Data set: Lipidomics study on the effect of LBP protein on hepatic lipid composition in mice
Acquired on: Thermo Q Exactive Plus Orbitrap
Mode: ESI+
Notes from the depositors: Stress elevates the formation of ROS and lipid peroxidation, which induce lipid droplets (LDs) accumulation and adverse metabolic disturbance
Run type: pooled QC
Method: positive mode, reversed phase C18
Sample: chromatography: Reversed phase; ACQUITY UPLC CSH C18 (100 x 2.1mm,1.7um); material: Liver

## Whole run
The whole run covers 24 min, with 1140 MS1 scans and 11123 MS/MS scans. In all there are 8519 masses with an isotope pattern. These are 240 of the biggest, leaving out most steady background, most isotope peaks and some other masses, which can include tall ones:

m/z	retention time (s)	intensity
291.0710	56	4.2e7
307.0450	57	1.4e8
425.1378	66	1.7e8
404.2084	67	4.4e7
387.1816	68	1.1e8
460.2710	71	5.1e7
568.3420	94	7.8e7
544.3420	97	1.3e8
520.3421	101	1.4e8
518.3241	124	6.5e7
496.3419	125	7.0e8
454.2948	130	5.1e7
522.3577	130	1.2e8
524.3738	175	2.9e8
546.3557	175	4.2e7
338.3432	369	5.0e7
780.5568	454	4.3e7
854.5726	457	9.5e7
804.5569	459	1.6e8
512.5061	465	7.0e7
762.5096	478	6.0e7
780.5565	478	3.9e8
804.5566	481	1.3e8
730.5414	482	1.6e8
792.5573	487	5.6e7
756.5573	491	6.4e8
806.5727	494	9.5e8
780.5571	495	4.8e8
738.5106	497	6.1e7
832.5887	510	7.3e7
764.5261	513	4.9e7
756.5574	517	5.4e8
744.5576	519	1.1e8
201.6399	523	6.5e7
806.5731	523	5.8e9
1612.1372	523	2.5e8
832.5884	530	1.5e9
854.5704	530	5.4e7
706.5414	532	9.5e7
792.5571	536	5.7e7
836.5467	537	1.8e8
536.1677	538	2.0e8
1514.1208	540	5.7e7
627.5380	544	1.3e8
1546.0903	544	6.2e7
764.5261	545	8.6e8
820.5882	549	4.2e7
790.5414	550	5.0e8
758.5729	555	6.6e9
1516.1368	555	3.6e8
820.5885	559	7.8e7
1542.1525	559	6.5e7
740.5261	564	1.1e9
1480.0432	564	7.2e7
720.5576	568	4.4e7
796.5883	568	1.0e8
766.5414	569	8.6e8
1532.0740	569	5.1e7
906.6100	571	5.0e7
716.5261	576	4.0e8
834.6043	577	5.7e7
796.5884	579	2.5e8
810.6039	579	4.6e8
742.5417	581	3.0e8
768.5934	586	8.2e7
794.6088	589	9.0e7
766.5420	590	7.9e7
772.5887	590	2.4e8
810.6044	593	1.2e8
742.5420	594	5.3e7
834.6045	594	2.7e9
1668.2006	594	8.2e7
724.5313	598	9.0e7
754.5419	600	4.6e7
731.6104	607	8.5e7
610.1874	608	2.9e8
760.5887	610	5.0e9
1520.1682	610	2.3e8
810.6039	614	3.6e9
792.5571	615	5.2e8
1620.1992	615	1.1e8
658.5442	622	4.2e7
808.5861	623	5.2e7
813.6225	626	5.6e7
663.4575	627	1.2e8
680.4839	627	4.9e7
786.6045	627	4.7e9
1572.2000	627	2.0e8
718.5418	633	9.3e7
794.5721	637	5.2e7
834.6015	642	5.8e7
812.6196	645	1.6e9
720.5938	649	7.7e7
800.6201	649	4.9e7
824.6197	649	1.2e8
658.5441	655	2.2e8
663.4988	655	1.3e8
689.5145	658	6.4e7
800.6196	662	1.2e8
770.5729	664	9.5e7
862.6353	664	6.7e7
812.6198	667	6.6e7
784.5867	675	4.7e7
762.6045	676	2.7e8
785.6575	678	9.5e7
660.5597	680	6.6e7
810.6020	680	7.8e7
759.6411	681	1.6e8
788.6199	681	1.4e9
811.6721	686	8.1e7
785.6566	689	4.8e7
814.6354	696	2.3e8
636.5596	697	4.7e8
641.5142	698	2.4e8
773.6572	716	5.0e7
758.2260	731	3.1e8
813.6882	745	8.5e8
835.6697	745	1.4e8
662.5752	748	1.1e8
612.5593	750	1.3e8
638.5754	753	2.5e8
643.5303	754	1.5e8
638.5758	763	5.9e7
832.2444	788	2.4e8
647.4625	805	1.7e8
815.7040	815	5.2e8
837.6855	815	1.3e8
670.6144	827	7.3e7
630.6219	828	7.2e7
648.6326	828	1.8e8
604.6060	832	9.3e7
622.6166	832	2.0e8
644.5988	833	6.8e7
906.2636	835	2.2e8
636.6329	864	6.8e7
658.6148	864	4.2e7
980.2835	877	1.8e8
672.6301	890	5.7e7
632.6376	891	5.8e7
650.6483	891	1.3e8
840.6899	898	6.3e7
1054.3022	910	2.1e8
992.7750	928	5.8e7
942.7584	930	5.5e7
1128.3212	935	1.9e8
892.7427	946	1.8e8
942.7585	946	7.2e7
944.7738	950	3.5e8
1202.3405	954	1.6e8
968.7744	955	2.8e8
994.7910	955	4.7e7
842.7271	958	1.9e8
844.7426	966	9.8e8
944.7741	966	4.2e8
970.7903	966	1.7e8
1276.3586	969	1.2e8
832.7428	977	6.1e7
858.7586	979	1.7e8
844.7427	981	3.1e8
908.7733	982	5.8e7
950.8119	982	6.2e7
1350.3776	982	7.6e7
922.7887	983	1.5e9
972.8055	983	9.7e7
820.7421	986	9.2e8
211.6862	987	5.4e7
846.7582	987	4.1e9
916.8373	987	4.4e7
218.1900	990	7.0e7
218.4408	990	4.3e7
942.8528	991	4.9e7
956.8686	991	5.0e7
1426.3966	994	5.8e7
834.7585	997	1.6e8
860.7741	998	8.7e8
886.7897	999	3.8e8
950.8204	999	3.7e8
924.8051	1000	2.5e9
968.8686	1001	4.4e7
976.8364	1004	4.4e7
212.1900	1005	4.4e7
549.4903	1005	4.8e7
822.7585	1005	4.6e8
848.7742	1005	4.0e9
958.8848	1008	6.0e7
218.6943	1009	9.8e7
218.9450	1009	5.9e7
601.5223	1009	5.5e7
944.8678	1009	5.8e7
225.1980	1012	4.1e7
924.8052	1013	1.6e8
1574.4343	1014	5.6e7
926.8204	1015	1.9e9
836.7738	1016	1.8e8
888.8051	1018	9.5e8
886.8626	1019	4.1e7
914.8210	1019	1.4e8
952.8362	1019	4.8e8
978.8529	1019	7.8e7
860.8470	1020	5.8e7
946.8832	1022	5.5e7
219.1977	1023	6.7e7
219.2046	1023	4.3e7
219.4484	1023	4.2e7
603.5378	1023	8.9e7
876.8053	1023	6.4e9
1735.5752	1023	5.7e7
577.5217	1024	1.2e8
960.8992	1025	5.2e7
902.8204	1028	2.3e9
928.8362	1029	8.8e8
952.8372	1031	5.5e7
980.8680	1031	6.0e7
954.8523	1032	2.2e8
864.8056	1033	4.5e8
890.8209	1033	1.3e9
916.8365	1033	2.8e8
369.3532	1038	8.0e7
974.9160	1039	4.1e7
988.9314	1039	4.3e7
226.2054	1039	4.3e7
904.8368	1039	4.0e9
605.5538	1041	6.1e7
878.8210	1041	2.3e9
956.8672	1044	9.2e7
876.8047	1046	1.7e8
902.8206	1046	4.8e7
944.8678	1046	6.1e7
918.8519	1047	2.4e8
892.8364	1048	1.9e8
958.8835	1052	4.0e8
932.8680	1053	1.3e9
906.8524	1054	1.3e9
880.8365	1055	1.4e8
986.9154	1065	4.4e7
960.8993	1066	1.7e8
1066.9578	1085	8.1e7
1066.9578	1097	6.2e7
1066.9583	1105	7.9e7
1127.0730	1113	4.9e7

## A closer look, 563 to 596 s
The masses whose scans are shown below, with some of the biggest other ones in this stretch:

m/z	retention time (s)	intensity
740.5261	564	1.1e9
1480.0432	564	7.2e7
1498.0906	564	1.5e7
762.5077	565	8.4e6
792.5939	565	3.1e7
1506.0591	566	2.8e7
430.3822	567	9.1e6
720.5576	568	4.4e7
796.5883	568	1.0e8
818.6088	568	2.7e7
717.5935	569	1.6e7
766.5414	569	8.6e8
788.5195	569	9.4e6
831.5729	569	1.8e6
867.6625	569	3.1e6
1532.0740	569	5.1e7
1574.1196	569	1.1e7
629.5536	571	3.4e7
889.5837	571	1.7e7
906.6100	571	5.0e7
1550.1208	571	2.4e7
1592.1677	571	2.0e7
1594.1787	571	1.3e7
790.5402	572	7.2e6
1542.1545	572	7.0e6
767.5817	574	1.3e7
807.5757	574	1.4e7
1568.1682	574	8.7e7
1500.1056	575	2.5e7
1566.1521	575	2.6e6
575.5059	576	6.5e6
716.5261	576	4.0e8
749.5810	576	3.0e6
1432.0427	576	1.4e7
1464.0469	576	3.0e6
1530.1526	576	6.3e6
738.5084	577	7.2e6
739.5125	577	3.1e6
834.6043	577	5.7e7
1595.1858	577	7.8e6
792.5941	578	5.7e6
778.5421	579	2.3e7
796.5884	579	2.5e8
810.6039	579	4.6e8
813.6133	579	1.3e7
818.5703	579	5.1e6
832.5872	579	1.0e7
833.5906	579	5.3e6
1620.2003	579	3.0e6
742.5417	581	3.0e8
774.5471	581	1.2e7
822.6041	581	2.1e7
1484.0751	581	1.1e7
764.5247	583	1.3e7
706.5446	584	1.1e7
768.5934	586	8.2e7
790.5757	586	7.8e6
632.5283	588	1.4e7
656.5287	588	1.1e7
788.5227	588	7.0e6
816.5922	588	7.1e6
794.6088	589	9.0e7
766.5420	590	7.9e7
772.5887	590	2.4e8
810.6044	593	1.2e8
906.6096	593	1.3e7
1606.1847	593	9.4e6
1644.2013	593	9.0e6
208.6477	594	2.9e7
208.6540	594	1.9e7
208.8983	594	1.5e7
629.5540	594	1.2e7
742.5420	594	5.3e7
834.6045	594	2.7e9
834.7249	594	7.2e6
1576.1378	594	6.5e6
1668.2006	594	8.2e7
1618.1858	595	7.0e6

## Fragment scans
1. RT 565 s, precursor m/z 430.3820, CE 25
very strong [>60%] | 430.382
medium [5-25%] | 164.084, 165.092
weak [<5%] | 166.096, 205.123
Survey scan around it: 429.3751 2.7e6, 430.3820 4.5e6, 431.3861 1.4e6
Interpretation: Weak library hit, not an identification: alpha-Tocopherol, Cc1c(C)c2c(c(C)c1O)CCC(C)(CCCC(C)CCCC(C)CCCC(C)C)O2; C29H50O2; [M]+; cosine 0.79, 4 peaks. Formula: undetermined.

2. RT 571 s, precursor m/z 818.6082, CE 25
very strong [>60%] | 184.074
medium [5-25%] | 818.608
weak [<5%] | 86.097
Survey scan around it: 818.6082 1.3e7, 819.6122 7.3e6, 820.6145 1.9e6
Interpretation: C48H85NO7P+; most likely C48H84NO7P as [M+H]+. No structure assigned. (p = 0.89). Likely class: Glycerophospholipids.
Peak assignments: m/z 86.097 C5H12N+; m/z 184.074 C5H15NO4P+; m/z 818.608 C48H85NO7P+ precursor

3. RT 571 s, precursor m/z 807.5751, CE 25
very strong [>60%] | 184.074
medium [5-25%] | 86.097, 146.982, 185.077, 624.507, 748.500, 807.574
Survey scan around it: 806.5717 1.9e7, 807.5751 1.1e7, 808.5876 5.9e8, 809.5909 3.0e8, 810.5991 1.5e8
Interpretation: Probably PC 38:6, C46H80NO8P, as [M+H]+. What was isolated is the M+1 isotope of that ion. (p = 0.87)

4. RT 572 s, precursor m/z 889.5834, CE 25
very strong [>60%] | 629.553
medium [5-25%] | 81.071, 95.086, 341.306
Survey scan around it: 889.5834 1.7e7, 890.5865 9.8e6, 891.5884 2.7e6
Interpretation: Ion formula C47H86O13P+; adduct and structure open.

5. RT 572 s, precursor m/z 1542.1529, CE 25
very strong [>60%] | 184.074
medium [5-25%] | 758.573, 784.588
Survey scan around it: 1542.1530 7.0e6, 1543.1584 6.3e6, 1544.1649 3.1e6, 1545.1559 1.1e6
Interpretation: Probably PC 34:1, C42H82NO8P, as [2M+Na]+. This ion alone may not settle the call. (p = 0.87)

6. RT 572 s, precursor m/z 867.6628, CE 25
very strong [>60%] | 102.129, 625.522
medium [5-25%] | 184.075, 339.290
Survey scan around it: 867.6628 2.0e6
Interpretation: Tentative composition C49H92N2O8P+. (p = 0.54).
Peak assignments: m/z 102.129 C6H16N+; m/z 184.075 C5H15NO4P+
Candidates for C49H88NO8P [M+NH4]+, with the chance of each: CCCCCC=CCC=CCC=CCC=CCCCC(=O)OCC(COP(=O)(O)OCCN(C)C)OC(=O)CCCCCCCCCCCC=CCCCCCCCC: 17%; CCCCCC=CCC=CCC=CCC=CCCCC(=O)OC(COC(=O)CCCCCCCCCCCC=CCCCCCCCC)COP(=O)(O)OCCN(C)C: 6%; not listed: 77%

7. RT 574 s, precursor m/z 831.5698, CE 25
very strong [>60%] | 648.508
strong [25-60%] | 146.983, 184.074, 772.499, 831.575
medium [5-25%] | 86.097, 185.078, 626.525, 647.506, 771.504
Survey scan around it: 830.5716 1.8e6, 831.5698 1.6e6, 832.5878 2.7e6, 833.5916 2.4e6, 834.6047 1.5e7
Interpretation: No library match. Formula: undetermined. Mass differences fit C3H9N to 772.499. By mass alone: 86.097 C5H12N+.

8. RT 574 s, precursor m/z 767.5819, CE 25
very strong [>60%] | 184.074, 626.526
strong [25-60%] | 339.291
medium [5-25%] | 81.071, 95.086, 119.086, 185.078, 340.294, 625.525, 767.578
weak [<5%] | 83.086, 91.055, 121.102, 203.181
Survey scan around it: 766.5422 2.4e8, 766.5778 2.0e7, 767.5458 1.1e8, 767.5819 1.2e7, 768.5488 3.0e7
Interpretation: Tentative composition C44H81NO7P+. What was isolated is the M+1 isotope of that ion. (p = 0.88) The spectrum may be mixed.

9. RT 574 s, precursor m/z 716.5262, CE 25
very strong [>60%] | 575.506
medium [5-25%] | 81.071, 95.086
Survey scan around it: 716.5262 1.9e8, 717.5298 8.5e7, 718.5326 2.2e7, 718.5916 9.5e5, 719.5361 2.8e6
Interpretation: Level 3: PE 34:2 | C39H74NO8P | [M+H]+.
Peak assignments: m/z 81.071 C6H9+; m/z 95.086 C7H11+

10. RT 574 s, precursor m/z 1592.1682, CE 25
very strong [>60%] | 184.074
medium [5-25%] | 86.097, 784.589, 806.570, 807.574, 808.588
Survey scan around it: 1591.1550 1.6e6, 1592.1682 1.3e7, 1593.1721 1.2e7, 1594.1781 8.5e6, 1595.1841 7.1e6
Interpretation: Tentative composition C90H165N2O16P2+.
Peak assignments: m/z 86.097 C5H12N+; m/z 184.074 C5H15NO4P+

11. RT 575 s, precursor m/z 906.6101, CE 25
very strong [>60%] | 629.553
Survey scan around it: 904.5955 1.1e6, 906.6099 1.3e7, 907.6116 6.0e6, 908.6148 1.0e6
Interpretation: [M+NH4]+ of PI 38:3, C47H85O13P (rule-based lipid annotation).
Peak assignments: m/z 629.553 C41H73O4+

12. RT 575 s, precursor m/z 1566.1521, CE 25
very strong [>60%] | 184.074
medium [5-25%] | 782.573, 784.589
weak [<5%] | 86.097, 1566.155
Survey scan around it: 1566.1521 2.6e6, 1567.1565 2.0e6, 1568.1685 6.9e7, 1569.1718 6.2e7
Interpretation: Tentative composition C86H164N2NaO16P2+.
Peak assignments: m/z 86.097 C5H12N+; m/z 1566.155 C86H164N2NaO16P2+ precursor

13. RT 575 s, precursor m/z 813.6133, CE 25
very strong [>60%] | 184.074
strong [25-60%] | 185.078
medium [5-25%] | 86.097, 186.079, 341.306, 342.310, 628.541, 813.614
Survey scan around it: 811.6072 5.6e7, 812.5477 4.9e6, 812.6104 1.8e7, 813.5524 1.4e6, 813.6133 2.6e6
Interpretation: Tentative composition C45H86N2O8P+.
Peak assignments: m/z 86.097 C5H12N+; m/z 184.074 C5H15NO4P+; m/z 813.614 C45H86N2O8P+ precursor

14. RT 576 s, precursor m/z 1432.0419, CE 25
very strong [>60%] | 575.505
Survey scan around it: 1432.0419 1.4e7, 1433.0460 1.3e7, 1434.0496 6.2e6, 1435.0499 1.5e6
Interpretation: Comes out with scan 9, and together they fit one molecule, C39H74NO8P, as [M+H]+ there and [2M+H]+ here. So this ion is probably C78H149N2O16P2+.

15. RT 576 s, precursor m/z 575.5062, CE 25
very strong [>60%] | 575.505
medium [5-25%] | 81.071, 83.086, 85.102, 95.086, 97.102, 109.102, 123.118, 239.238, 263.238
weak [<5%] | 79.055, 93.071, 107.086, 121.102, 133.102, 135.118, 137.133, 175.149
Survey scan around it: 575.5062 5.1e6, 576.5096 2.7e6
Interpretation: Tentative composition C37H67O4+. The call may need more than this one scan. (p = 0.79).
Peak assignments: m/z 79.055 C6H7+; m/z 81.071 C6H9+; m/z 83.086 C6H11+; m/z 85.102 C6H13+; m/z 93.071 C7H9+; m/z 95.086 C7H11+; m/z 97.102 C7H13+; m/z 107.086 C8H11+; m/z 109.102 C8H13+; m/z 121.102 C9H13+; m/z 123.118 C9H15+; m/z 133.102 C10H13+; m/z 135.118 C10H15+; m/z 137.133 C10H17+; m/z 175.149 C13H19+; m/z 575.505 C37H67O4+ precursor

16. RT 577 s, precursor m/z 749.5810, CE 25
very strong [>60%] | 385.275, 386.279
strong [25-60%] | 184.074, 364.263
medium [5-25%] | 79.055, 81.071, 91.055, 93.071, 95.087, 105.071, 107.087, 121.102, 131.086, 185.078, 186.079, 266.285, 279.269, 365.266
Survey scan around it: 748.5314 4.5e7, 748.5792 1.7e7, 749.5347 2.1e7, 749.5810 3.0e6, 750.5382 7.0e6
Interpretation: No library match. Formula: undetermined. By mass alone: 131.086 C10H11+, 121.102 C9H13+, 107.087 C8H11+, 105.071 C8H9+, 95.087 C7H11+, 93.071 C7H9+, 91.055 C7H7+, 81.071 C6H9+, 79.055 C6H7+. The spectrum may be mixed.

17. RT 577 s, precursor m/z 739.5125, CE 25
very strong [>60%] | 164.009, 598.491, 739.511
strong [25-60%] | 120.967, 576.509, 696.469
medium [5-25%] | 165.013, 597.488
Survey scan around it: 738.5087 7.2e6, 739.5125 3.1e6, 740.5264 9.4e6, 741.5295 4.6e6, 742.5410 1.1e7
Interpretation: Probably PE 34:2, C39H74NO8P, as [M+Na]+. What was isolated is the M+1 isotope of that ion. (p = 0.88)

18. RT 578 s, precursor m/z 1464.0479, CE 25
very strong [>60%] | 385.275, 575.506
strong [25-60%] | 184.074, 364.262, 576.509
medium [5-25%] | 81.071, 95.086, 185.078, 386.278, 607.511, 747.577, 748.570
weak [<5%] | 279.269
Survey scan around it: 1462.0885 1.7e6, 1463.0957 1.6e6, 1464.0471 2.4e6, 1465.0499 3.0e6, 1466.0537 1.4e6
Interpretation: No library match. Formula: undetermined. By mass alone: 95.086 C7H11+, 81.071 C6H9+.

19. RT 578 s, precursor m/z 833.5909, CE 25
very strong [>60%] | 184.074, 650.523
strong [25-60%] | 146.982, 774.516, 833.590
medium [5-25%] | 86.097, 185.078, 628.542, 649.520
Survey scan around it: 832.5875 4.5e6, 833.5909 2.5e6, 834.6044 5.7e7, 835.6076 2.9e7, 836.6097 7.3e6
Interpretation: Ion formula C46H84NNaO8P+; adduct and structure open. (p = 0.95) Likely class: Glycerophospholipids. What was isolated is the M+1 isotope of that ion.

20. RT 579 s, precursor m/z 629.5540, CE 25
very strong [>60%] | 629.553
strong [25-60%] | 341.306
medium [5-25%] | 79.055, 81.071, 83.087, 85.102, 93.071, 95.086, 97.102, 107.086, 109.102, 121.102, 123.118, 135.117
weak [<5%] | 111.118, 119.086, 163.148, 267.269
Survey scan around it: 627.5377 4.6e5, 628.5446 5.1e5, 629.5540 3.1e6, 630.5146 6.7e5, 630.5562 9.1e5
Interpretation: Comes out with scan 11, whose fragments include this mass, so it may be a piece formed before the scan. From this scan alone: Ion formula C41H73O4+; adduct and structure open. (p = 0.96). Likely class: Glycerolipids. A better scan would help confirm this.
Peak assignments: m/z 79.055 C6H7+; m/z 81.071 C6H9+; m/z 83.087 C6H11+; m/z 85.102 C6H13+; m/z 93.071 C7H9+; m/z 95.086 C7H11+; m/z 97.102 C7H13+; m/z 107.086 C8H11+; m/z 109.102 C8H13+; m/z 111.118 C8H15+; m/z 119.086 C9H11+; m/z 121.102 C9H13+; m/z 123.118 C9H15+; m/z 135.117 C10H15+; m/z 267.269 C18H35O+; m/z 629.553 C41H73O4+ precursor

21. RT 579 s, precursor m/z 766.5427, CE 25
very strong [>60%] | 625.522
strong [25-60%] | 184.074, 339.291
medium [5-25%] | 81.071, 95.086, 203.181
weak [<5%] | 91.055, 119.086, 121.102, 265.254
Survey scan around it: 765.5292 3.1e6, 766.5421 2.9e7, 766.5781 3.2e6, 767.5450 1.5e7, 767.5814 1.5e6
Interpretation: Ion formula C43H77NO8P+; adduct and structure open.

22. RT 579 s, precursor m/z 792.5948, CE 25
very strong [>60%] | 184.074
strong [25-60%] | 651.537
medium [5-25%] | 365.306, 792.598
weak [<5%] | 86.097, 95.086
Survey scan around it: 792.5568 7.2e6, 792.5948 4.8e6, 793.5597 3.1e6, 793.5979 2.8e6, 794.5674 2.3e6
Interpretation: C46H83NO7P+; most likely C46H82NO7P as [M+H]+. No structure assigned. (p = 0.86) Likely class: Glycerophospholipids. The spectrum may be mixed.
Peak assignments: m/z 86.097 C5H12N+; m/z 95.086 C7H11+; m/z 184.074 C5H15NO4P+; m/z 651.537 C36H76O7P+; m/z 792.598 C46H83NO7P+ precursor

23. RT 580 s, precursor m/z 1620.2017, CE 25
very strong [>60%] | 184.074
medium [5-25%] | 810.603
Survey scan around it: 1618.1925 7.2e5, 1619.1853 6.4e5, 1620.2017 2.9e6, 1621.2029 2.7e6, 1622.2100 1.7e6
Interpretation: Probably PC 38:4, C46H84NO8P, as [2M+H]+. This ion alone may not settle the call. (p = 0.87).
Peak assignments: m/z 184.074 C5H15NO4P+

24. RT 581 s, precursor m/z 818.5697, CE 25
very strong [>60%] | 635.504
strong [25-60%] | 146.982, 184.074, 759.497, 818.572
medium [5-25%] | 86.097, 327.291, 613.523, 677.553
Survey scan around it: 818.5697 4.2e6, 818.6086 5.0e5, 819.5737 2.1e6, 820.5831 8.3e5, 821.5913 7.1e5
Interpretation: Tentative composition C45H82NNaO8P+. (p = 0.82). Likely class: Glycerophospholipids.
Peak assignments: m/z 86.097 C5H12N+; m/z 146.982 C2H5NaO4P+; m/z 677.553 C43H74NaO4+; m/z 818.572 C45H82NNaO8P+ precursor

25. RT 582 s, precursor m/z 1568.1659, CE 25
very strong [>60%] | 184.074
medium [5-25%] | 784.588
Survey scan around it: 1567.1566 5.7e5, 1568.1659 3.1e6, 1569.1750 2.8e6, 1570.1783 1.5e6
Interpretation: Probably PC 36:3, C44H82NO8P, as [2M+H]+. This ion alone may not settle the call. (p = 0.76).
Peak assignments: m/z 184.074 C5H15NO4P+

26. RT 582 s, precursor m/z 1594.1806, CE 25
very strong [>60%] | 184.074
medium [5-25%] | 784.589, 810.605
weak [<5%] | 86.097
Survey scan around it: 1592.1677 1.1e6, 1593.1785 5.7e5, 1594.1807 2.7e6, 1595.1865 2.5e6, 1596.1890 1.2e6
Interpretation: Probably PC 36:2, C44H84NO8P, as [2M+Na]+. This ion alone may not settle the call. (p = 0.81).
Peak assignments: m/z 86.097 C5H12N+

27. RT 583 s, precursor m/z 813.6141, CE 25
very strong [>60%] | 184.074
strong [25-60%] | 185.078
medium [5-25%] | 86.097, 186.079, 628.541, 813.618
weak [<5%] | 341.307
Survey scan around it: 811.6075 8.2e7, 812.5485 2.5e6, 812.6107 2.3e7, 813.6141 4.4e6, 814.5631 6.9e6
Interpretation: Tentative composition C45H86N2O8P+.
Peak assignments: m/z 86.097 C5H12N+; m/z 184.074 C5H15NO4P+; m/z 341.307 C21H41O3+; m/z 813.618 C45H86N2O8P+ precursor

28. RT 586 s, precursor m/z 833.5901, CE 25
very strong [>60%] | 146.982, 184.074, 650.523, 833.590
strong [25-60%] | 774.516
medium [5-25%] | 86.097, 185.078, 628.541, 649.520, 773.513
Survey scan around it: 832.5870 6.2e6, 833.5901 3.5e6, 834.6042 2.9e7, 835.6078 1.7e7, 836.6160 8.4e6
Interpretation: Ion formula C46H84NNaO8P+; adduct and structure open. (p = 0.95) Likely class: Glycerophospholipids. What was isolated is the M+1 isotope of that ion.

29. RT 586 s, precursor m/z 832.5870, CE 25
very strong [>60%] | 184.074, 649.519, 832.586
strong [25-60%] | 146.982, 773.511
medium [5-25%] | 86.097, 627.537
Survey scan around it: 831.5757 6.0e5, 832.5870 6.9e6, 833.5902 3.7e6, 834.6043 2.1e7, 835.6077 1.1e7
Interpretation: Ion formula C46H84NNaO8P+; adduct and structure open. (p = 0.97). Likely class: Glycerophospholipids.
Peak assignments: m/z 86.097 C5H12N+; m/z 146.982 C2H5NaO4P+; m/z 832.586 C46H84NNaO8P+ precursor

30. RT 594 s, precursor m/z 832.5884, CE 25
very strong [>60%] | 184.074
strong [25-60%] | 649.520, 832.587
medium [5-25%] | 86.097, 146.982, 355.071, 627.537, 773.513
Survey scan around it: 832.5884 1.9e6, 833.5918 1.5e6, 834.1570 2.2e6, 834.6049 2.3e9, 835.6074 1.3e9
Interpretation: Tentative composition C46H84NNaO8P+. (p = 0.61). Likely class: Glycerophospholipids.
Peak assignments: m/z 86.097 C5H12N+; m/z 146.982 C2H5NaO4P+; m/z 773.513 C43H75NaO8P+; m/z 832.587 C46H84NNaO8P+ precursor

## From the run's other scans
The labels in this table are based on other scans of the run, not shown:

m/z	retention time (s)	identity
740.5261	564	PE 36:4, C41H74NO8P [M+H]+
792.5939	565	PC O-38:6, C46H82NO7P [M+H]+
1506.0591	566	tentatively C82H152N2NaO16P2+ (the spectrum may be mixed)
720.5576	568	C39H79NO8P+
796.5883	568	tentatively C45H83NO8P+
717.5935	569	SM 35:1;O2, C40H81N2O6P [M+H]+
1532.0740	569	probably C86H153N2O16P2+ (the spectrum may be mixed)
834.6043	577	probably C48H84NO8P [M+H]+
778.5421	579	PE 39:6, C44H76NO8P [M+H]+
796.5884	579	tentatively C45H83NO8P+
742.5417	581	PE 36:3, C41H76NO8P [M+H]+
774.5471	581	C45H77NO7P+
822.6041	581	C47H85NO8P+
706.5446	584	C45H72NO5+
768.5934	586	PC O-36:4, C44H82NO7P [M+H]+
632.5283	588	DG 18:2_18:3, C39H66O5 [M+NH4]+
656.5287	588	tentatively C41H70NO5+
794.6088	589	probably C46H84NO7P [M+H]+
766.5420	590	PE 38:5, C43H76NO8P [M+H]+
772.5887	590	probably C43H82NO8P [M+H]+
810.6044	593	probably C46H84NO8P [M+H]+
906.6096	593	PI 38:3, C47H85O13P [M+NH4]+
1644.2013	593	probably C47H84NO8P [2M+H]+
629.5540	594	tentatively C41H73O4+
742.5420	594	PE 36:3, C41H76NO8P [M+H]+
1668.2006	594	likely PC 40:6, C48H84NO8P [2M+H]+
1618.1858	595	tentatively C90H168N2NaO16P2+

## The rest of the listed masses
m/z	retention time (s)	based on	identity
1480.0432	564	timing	probably [2M+H]+ of the molecule that gives 740.5261 (PE 36:4)
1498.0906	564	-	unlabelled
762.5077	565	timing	probably [M+Na]+ of the molecule that gives 740.5261 (PE 36:4)
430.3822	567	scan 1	unlabelled
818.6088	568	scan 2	probably C48H84NO7P [M+H]+
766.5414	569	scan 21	probably C43H77NO8P+
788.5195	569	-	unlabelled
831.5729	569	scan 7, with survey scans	probably an isotope peak of 830.5713
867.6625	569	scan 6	tentatively C49H92N2O8P+
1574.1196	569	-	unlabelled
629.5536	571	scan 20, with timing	C41H73O4+, probably an in-source fragment of the molecule that gives 906.6100 (PI 38:3)
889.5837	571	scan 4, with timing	probably [M+H]+ of the molecule that gives 906.6100 (PI 38:3)
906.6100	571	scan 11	PI 38:3, C47H85O13P [M+NH4]+
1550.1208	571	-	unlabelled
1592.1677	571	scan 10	tentatively C90H165N2O16P2+
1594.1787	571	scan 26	likely PC 36:2, C44H84NO8P [2M+Na]+
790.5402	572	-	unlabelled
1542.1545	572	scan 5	likely PC 34:1, C42H82NO8P [2M+Na]+
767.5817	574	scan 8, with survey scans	probably an isotope peak of 766.5787
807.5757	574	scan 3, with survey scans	probably an isotope peak of 806.5722
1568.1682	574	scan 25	likely PC 36:3, C44H82NO8P [2M+H]+
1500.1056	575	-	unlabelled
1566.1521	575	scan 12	tentatively C86H164N2NaO16P2+
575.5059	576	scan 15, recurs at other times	tentatively C37H67O4+ (perhaps background, or a peak's tail)
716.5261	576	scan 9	PE 34:2, C39H74NO8P [M+H]+
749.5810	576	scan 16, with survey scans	probably an isotope peak of 746.5732
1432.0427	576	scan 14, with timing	probably [2M+H]+ of the molecule that gives 716.5261 (PE 34:2)
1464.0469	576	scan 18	unlabelled
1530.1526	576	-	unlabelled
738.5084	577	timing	probably [M+Na]+ of the molecule that gives 716.5261 (PE 34:2)
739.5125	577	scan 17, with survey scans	probably an isotope peak of 738.5084
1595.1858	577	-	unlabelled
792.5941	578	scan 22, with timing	probably [M+H-H2O]+ of the molecule that gives 1620.2003 (likely PC 38:4)
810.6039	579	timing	probably [M+H]+ of the molecule that gives 1620.2003 (likely PC 38:4)
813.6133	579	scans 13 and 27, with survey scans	probably an isotope peak of 810.6039, and not the ion that its scan alone suggests
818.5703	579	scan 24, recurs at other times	tentatively C45H82NNaO8P+ (perhaps background, or a peak's tail)
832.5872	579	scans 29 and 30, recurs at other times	C46H84NNaO8P+ (perhaps background, or a peak's tail)
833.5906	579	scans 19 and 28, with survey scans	probably an isotope peak of 832.5872
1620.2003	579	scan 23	likely PC 38:4, C46H84NO8P [2M+H]+
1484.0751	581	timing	probably [2M+H]+ of the molecule that gives 742.5417 (PE 36:3)
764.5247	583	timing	probably [M+Na]+ of the molecule that gives 742.5417 (PE 36:3)
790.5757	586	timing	probably [M+Na]+ of the molecule that gives 768.5934 (PC O-36:4)
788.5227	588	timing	probably [M+Na]+ of the molecule that gives 766.5420 (PE 38:5)
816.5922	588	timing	probably [M+Na]+ of the molecule that gives 794.6088 (C46H84NO7P)
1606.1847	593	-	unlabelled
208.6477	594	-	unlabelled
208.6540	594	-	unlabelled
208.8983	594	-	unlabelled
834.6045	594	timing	probably [M+H]+ of the molecule that gives 1668.2006 (likely PC 40:6)
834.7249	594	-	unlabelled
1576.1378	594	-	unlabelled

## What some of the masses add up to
- At 564 s, 3 masses probably come from one molecule, PE 36:4 (C41H74NO8P): 740.5261 [M+H]+, 762.5077 [M+Na]+ and 1480.0432 [2M+H]+.
- At 571 s, 3 masses probably come from one molecule, PI 38:3 (C47H85O13P): 906.6100 [M+NH4]+, 889.5837 [M+H]+ and 629.5536 fragment.
- At 576 s, 3 masses probably come from one molecule, PE 34:2 (C39H74NO8P): 716.5261 [M+H]+, 738.5084 [M+Na]+ and 1432.0427 [2M+H]+.
- At 579 s, 3 masses probably come from one molecule, likely PC 38:4 (C46H84NO8P): 1620.2003 [2M+H]+, 810.6039 [M+H]+ and 792.5941 [M+H-H2O]+.
- At 581 s, 3 masses probably come from one molecule, PE 36:3 (C41H76NO8P): 742.5417 [M+H]+, 764.5247 [M+Na]+ and 1484.0751 [2M+H]+.
- At 586 s, 2 masses probably come from one molecule, PC O-36:4 (C44H82NO7P): 768.5934 [M+H]+ and 790.5757 [M+Na]+.
- At 589 s, 2 masses probably come from one molecule, C46H84NO7P: 794.6088 [M+H]+ and 816.5922 [M+Na]+.
- At 590 s, 2 masses probably come from one molecule, PE 38:5 (C43H76NO8P): 766.5420 [M+H]+ and 788.5227 [M+Na]+.
- At 594 s, 2 masses probably come from one molecule, likely PC 40:6 (C48H84NO8P): 1668.2006 [2M+H]+ and 834.6045 [M+H]+.